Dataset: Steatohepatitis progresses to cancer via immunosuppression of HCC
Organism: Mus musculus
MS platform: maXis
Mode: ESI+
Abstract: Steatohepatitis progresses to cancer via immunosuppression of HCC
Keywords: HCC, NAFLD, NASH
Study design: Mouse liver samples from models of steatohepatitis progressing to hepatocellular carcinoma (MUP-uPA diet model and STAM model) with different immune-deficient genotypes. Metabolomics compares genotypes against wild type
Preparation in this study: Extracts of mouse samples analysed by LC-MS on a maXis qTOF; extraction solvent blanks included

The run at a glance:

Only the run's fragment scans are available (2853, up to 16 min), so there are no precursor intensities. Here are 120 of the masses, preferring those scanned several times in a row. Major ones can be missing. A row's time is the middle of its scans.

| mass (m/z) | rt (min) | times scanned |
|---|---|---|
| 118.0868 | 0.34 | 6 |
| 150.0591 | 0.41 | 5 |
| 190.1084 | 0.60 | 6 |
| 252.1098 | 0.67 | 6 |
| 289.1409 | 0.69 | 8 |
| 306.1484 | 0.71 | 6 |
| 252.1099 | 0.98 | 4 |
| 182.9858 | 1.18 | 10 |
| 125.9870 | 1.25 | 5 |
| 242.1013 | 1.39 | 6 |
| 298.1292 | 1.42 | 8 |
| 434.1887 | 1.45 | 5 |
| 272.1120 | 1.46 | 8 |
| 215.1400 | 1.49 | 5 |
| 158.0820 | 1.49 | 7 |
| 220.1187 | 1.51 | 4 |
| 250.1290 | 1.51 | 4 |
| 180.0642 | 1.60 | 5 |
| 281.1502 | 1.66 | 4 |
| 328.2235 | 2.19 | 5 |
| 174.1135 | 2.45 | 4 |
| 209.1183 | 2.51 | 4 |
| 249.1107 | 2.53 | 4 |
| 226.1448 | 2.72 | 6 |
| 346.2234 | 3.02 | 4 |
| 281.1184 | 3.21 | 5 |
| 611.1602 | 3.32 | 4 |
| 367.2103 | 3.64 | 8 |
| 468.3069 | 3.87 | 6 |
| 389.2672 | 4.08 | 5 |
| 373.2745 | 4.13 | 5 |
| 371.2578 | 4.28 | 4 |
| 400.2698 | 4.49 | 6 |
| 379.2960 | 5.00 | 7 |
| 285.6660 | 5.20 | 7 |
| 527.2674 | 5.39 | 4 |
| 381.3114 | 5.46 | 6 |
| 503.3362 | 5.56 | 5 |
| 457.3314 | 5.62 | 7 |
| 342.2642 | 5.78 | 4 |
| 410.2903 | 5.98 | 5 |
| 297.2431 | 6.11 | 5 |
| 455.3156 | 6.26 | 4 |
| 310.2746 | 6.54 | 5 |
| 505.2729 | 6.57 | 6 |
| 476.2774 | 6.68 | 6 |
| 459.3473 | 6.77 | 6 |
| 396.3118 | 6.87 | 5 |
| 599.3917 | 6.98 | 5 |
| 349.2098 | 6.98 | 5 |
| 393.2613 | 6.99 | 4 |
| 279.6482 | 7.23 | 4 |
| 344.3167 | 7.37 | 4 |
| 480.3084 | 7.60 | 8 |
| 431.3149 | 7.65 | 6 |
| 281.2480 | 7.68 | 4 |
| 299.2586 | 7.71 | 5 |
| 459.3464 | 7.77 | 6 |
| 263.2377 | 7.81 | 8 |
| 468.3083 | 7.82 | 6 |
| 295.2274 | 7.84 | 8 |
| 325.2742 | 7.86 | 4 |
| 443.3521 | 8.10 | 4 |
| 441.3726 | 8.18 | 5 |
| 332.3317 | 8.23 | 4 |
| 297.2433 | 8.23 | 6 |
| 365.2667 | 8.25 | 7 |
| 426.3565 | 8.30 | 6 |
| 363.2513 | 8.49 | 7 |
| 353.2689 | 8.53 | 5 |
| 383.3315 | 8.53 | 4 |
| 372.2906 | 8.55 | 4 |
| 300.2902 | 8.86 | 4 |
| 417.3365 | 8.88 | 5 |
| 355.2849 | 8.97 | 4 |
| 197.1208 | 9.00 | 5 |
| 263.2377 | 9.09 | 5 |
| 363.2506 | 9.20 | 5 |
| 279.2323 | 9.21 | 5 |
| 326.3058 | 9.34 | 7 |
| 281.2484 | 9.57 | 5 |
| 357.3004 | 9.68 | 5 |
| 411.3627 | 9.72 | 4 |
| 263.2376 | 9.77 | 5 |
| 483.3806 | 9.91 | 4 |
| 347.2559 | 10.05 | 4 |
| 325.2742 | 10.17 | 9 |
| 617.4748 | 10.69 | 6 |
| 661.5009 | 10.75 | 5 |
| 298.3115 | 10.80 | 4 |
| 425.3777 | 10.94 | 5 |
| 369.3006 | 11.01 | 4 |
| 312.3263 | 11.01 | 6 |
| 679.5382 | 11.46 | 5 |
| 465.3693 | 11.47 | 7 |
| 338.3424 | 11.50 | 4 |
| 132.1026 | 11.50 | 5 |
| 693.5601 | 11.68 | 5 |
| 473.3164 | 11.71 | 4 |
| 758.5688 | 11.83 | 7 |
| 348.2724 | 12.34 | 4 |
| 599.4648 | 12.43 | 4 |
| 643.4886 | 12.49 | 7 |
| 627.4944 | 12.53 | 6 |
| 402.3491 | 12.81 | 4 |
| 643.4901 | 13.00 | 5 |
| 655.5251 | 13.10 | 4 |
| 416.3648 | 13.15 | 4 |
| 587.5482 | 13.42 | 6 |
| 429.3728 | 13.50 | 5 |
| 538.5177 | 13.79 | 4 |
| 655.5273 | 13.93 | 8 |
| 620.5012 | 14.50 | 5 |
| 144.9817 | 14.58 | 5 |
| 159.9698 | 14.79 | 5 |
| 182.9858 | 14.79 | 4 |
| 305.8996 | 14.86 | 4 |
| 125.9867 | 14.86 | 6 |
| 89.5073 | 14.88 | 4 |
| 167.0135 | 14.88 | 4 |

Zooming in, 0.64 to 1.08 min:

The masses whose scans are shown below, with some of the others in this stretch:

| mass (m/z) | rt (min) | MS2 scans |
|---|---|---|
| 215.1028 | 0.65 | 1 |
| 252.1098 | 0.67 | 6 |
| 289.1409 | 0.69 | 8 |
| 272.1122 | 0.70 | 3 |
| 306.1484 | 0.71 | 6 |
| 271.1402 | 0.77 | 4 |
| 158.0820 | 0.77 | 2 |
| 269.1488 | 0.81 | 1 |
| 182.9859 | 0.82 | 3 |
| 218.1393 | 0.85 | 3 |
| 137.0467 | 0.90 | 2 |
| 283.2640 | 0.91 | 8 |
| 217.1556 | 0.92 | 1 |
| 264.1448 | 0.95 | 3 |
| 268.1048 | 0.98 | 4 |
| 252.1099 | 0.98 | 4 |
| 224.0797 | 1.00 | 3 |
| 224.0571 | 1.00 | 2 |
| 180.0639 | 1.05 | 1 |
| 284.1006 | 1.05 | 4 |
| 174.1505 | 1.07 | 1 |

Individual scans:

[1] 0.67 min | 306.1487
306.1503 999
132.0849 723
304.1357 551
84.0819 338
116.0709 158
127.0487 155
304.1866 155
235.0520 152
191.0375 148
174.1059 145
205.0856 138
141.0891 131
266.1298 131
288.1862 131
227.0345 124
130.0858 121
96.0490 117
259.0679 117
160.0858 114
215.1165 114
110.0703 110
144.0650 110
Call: Precursor loses C5H8O4 to 174.1059. Small ions: 144.0650 C6H10NO3+, 116.0709 C5H10NO2+, 84.0819 C5H10N+. Commonly read as 84.0819 (lysine or pipecolate immonium), though other structures fit. No formula scored well. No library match.

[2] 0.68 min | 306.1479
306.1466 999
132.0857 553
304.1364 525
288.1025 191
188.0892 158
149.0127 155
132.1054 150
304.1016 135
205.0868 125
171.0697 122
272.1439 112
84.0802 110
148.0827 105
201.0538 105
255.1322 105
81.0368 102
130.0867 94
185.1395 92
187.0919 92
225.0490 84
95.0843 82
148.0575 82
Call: Small ions: 130.0867 C6H12NO2+, 84.0802 C5H10N+. Commonly read as 84.0802 (lysine or pipecolate immonium), though other structures fit. No formula scored well. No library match.

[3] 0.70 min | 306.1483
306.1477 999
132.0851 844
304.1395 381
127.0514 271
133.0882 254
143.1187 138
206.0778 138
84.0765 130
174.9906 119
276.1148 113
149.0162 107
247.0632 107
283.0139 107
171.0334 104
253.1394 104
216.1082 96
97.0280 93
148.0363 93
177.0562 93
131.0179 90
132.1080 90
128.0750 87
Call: Small ions: 143.1187 C7H15N2O+. No formula scored well. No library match.

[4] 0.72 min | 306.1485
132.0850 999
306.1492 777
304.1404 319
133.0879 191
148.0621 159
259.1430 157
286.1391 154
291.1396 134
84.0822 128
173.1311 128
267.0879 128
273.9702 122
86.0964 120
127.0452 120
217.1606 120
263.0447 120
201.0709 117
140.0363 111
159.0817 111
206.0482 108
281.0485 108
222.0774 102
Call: Small ions: 86.0964 C5H12N+. No formula scored well. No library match.

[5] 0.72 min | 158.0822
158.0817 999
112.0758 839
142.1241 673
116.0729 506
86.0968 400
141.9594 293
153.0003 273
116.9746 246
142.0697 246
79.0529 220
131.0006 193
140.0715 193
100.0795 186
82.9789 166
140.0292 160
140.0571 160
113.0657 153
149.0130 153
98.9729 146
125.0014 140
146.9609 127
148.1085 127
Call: Best ion formula, uncertain: C7H12NO3+. A better scan would help confirm this. Much of the strong signal is not assigned to this ion.

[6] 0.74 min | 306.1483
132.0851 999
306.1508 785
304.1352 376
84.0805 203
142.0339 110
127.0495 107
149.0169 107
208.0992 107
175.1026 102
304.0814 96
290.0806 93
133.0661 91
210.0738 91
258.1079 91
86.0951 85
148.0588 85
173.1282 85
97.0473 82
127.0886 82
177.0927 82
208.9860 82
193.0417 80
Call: Small ions: 84.0805 C5H10N+. Commonly read as 84.0805 (lysine or pipecolate immonium), though other structures fit. No formula scored well. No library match.

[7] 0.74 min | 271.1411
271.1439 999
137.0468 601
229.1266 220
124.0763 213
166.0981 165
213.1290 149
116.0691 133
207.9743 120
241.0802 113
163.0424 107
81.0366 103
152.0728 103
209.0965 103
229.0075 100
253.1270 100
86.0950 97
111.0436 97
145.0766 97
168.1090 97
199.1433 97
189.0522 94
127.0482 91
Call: Small ions: 145.0766 C9H9N2+, 124.0763 C7H10NO+. No formula scored well. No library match.

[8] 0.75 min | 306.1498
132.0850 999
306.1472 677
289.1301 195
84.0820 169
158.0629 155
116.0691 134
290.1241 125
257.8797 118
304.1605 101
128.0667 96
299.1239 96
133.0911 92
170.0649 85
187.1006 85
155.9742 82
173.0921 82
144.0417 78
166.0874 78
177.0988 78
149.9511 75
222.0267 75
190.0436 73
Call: Small ions: 173.0921 C7H13N2O3+. No formula scored well. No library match.

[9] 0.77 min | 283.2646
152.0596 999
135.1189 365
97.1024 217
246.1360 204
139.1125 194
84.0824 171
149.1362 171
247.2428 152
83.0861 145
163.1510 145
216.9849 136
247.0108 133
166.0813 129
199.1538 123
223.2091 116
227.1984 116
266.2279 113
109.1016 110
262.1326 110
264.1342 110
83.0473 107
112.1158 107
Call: Precursor loses 2 H2O to 247.2428. Small ions: 139.1125 C9H15O+, 109.1016 C8H13+, 97.1024 C7H13+, 83.0861 C6H11+. No formula scored well. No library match.

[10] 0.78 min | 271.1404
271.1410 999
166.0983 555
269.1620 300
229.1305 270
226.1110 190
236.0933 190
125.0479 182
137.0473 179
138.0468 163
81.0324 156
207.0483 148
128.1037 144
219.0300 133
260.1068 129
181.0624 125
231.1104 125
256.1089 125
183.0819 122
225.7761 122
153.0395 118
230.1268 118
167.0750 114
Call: Precursor loses C2H2O to 229.1305. No formula scored well. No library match.

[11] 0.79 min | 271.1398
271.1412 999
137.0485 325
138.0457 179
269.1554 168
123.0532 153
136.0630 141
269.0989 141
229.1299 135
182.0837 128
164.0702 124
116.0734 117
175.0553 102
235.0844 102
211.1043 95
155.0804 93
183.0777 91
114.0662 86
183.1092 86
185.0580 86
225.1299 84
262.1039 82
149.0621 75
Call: Precursor loses C2H2O to 229.1299. Small ions: 114.0662 C4H8N3O+. No formula scored well. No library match.

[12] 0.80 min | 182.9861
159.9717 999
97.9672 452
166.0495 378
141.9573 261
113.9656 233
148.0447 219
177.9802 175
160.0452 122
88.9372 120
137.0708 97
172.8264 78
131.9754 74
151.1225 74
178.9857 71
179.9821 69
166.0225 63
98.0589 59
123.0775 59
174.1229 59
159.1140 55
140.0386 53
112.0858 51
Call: Likely inorganic or metal-containing ion. A better scan would help confirm this.

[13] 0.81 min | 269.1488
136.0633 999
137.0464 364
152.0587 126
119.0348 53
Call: Tentative formulas, best first: C13H21N2O4+ 0.12. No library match.

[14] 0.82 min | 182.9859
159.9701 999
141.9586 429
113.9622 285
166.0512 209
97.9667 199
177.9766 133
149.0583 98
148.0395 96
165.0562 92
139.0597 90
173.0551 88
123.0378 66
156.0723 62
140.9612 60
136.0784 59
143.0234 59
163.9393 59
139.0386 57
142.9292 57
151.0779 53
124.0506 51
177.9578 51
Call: Likely inorganic or metal-containing ion. A better scan would help confirm this.

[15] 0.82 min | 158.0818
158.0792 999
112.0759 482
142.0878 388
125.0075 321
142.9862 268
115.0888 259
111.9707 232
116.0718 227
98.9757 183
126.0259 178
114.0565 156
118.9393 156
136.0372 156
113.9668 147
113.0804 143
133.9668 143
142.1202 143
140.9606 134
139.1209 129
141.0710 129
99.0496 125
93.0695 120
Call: Precursor loses C2H2O to 116.0718, CH2O2 to 112.0759. Small ions: 116.0718 C5H10NO2+, 93.0695 C7H9+. No formula scored well. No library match.

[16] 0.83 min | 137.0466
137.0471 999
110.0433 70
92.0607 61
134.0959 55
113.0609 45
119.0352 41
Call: Best ion formula, uncertain: C5H5N4O+. A better scan would help confirm this.

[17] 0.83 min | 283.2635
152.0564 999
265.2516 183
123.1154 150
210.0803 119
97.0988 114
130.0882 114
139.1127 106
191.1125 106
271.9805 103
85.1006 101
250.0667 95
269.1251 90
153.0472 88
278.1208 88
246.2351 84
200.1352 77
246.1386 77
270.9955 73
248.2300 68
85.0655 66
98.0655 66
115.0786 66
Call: Best ion formula, uncertain: C18H35O2+. Much of the strong signal is not assigned to this ion.

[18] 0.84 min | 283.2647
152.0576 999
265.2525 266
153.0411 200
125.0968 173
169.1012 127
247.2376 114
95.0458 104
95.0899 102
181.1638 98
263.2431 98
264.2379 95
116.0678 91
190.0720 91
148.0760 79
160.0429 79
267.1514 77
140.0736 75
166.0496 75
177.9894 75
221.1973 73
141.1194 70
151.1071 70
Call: Ion formula C18H35O2+; adduct and structure open. A better scan would help confirm this. Much of the strong signal is not assigned to this ion.

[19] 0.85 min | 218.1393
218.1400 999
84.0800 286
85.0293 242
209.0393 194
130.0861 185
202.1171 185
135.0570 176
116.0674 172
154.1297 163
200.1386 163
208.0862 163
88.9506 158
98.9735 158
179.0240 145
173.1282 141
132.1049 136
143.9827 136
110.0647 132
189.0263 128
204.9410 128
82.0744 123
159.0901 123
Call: Best ion formula, uncertain: C10H20NO4+. Much of the strong signal is not assigned to this ion.

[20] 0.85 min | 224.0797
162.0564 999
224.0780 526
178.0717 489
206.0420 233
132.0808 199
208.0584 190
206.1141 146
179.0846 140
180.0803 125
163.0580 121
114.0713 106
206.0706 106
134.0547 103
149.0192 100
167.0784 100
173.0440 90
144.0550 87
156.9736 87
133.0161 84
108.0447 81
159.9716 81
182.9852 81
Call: Precursor loses H2O to 206.0706. Small ions: 144.0550 C8H6N3+, 132.0808 C9H10N+. No formula scored well. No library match.

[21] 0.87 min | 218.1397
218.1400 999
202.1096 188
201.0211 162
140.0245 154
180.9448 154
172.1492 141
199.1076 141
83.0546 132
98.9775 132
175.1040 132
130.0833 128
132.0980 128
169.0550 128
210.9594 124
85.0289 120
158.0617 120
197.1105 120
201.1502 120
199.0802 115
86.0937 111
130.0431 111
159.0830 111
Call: Best ion formula, uncertain: C10H20NO4+. A better scan would help confirm this. Much of the strong signal is not assigned to this ion.

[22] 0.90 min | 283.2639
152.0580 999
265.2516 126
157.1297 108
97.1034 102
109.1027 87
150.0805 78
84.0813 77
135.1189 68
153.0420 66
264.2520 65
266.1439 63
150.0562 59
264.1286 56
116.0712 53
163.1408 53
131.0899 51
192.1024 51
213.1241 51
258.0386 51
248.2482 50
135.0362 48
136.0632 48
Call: Best ion formula, uncertain: C18H35O2+. Much of the strong signal is not assigned to this ion.

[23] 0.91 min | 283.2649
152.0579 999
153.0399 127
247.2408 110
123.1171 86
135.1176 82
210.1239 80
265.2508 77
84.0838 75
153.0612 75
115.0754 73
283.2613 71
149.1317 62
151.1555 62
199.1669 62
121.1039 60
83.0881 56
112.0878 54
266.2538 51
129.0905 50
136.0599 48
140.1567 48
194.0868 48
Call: Best ion formula, uncertain: C18H35O2+. A better scan would help confirm this. Much of the strong signal is not assigned to this ion.

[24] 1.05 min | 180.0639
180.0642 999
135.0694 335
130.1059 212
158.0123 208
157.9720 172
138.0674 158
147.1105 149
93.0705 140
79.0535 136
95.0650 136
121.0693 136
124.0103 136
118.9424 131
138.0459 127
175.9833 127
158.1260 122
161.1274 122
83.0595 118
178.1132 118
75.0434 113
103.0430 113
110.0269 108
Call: Small ions: 79.0535 C6H7+, 75.0434 C3H7O2+. No formula scored well. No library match.

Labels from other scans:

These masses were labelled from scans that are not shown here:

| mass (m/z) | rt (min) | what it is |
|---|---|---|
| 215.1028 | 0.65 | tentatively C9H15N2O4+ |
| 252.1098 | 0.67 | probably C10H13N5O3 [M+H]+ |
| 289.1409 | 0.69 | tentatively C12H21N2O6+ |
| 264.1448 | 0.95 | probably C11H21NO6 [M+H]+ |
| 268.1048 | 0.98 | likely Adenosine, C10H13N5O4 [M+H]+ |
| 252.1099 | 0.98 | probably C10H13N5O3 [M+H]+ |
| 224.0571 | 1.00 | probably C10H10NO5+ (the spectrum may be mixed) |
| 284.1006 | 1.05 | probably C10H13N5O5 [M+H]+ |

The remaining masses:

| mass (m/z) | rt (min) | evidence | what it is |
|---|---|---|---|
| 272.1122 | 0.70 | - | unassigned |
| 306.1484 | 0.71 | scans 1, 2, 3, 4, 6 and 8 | unassigned |
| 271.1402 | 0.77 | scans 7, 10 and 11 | unassigned |
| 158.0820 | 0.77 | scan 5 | tentatively C7H12NO3+ (the spectrum may be mixed) |
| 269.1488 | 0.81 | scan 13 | unassigned |
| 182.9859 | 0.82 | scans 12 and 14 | probably an inorganic or metal-containing ion |
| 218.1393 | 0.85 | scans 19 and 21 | tentatively C10H20NO4+ (the spectrum may be mixed) |
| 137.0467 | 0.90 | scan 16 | tentatively C5H5N4O+ |
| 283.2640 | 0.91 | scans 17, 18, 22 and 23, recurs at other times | tentatively C18H35O2+ (the spectrum may be mixed) (perhaps background, or a peak's tail) |
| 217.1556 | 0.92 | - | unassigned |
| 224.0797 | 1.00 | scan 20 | unassigned |
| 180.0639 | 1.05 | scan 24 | unassigned |
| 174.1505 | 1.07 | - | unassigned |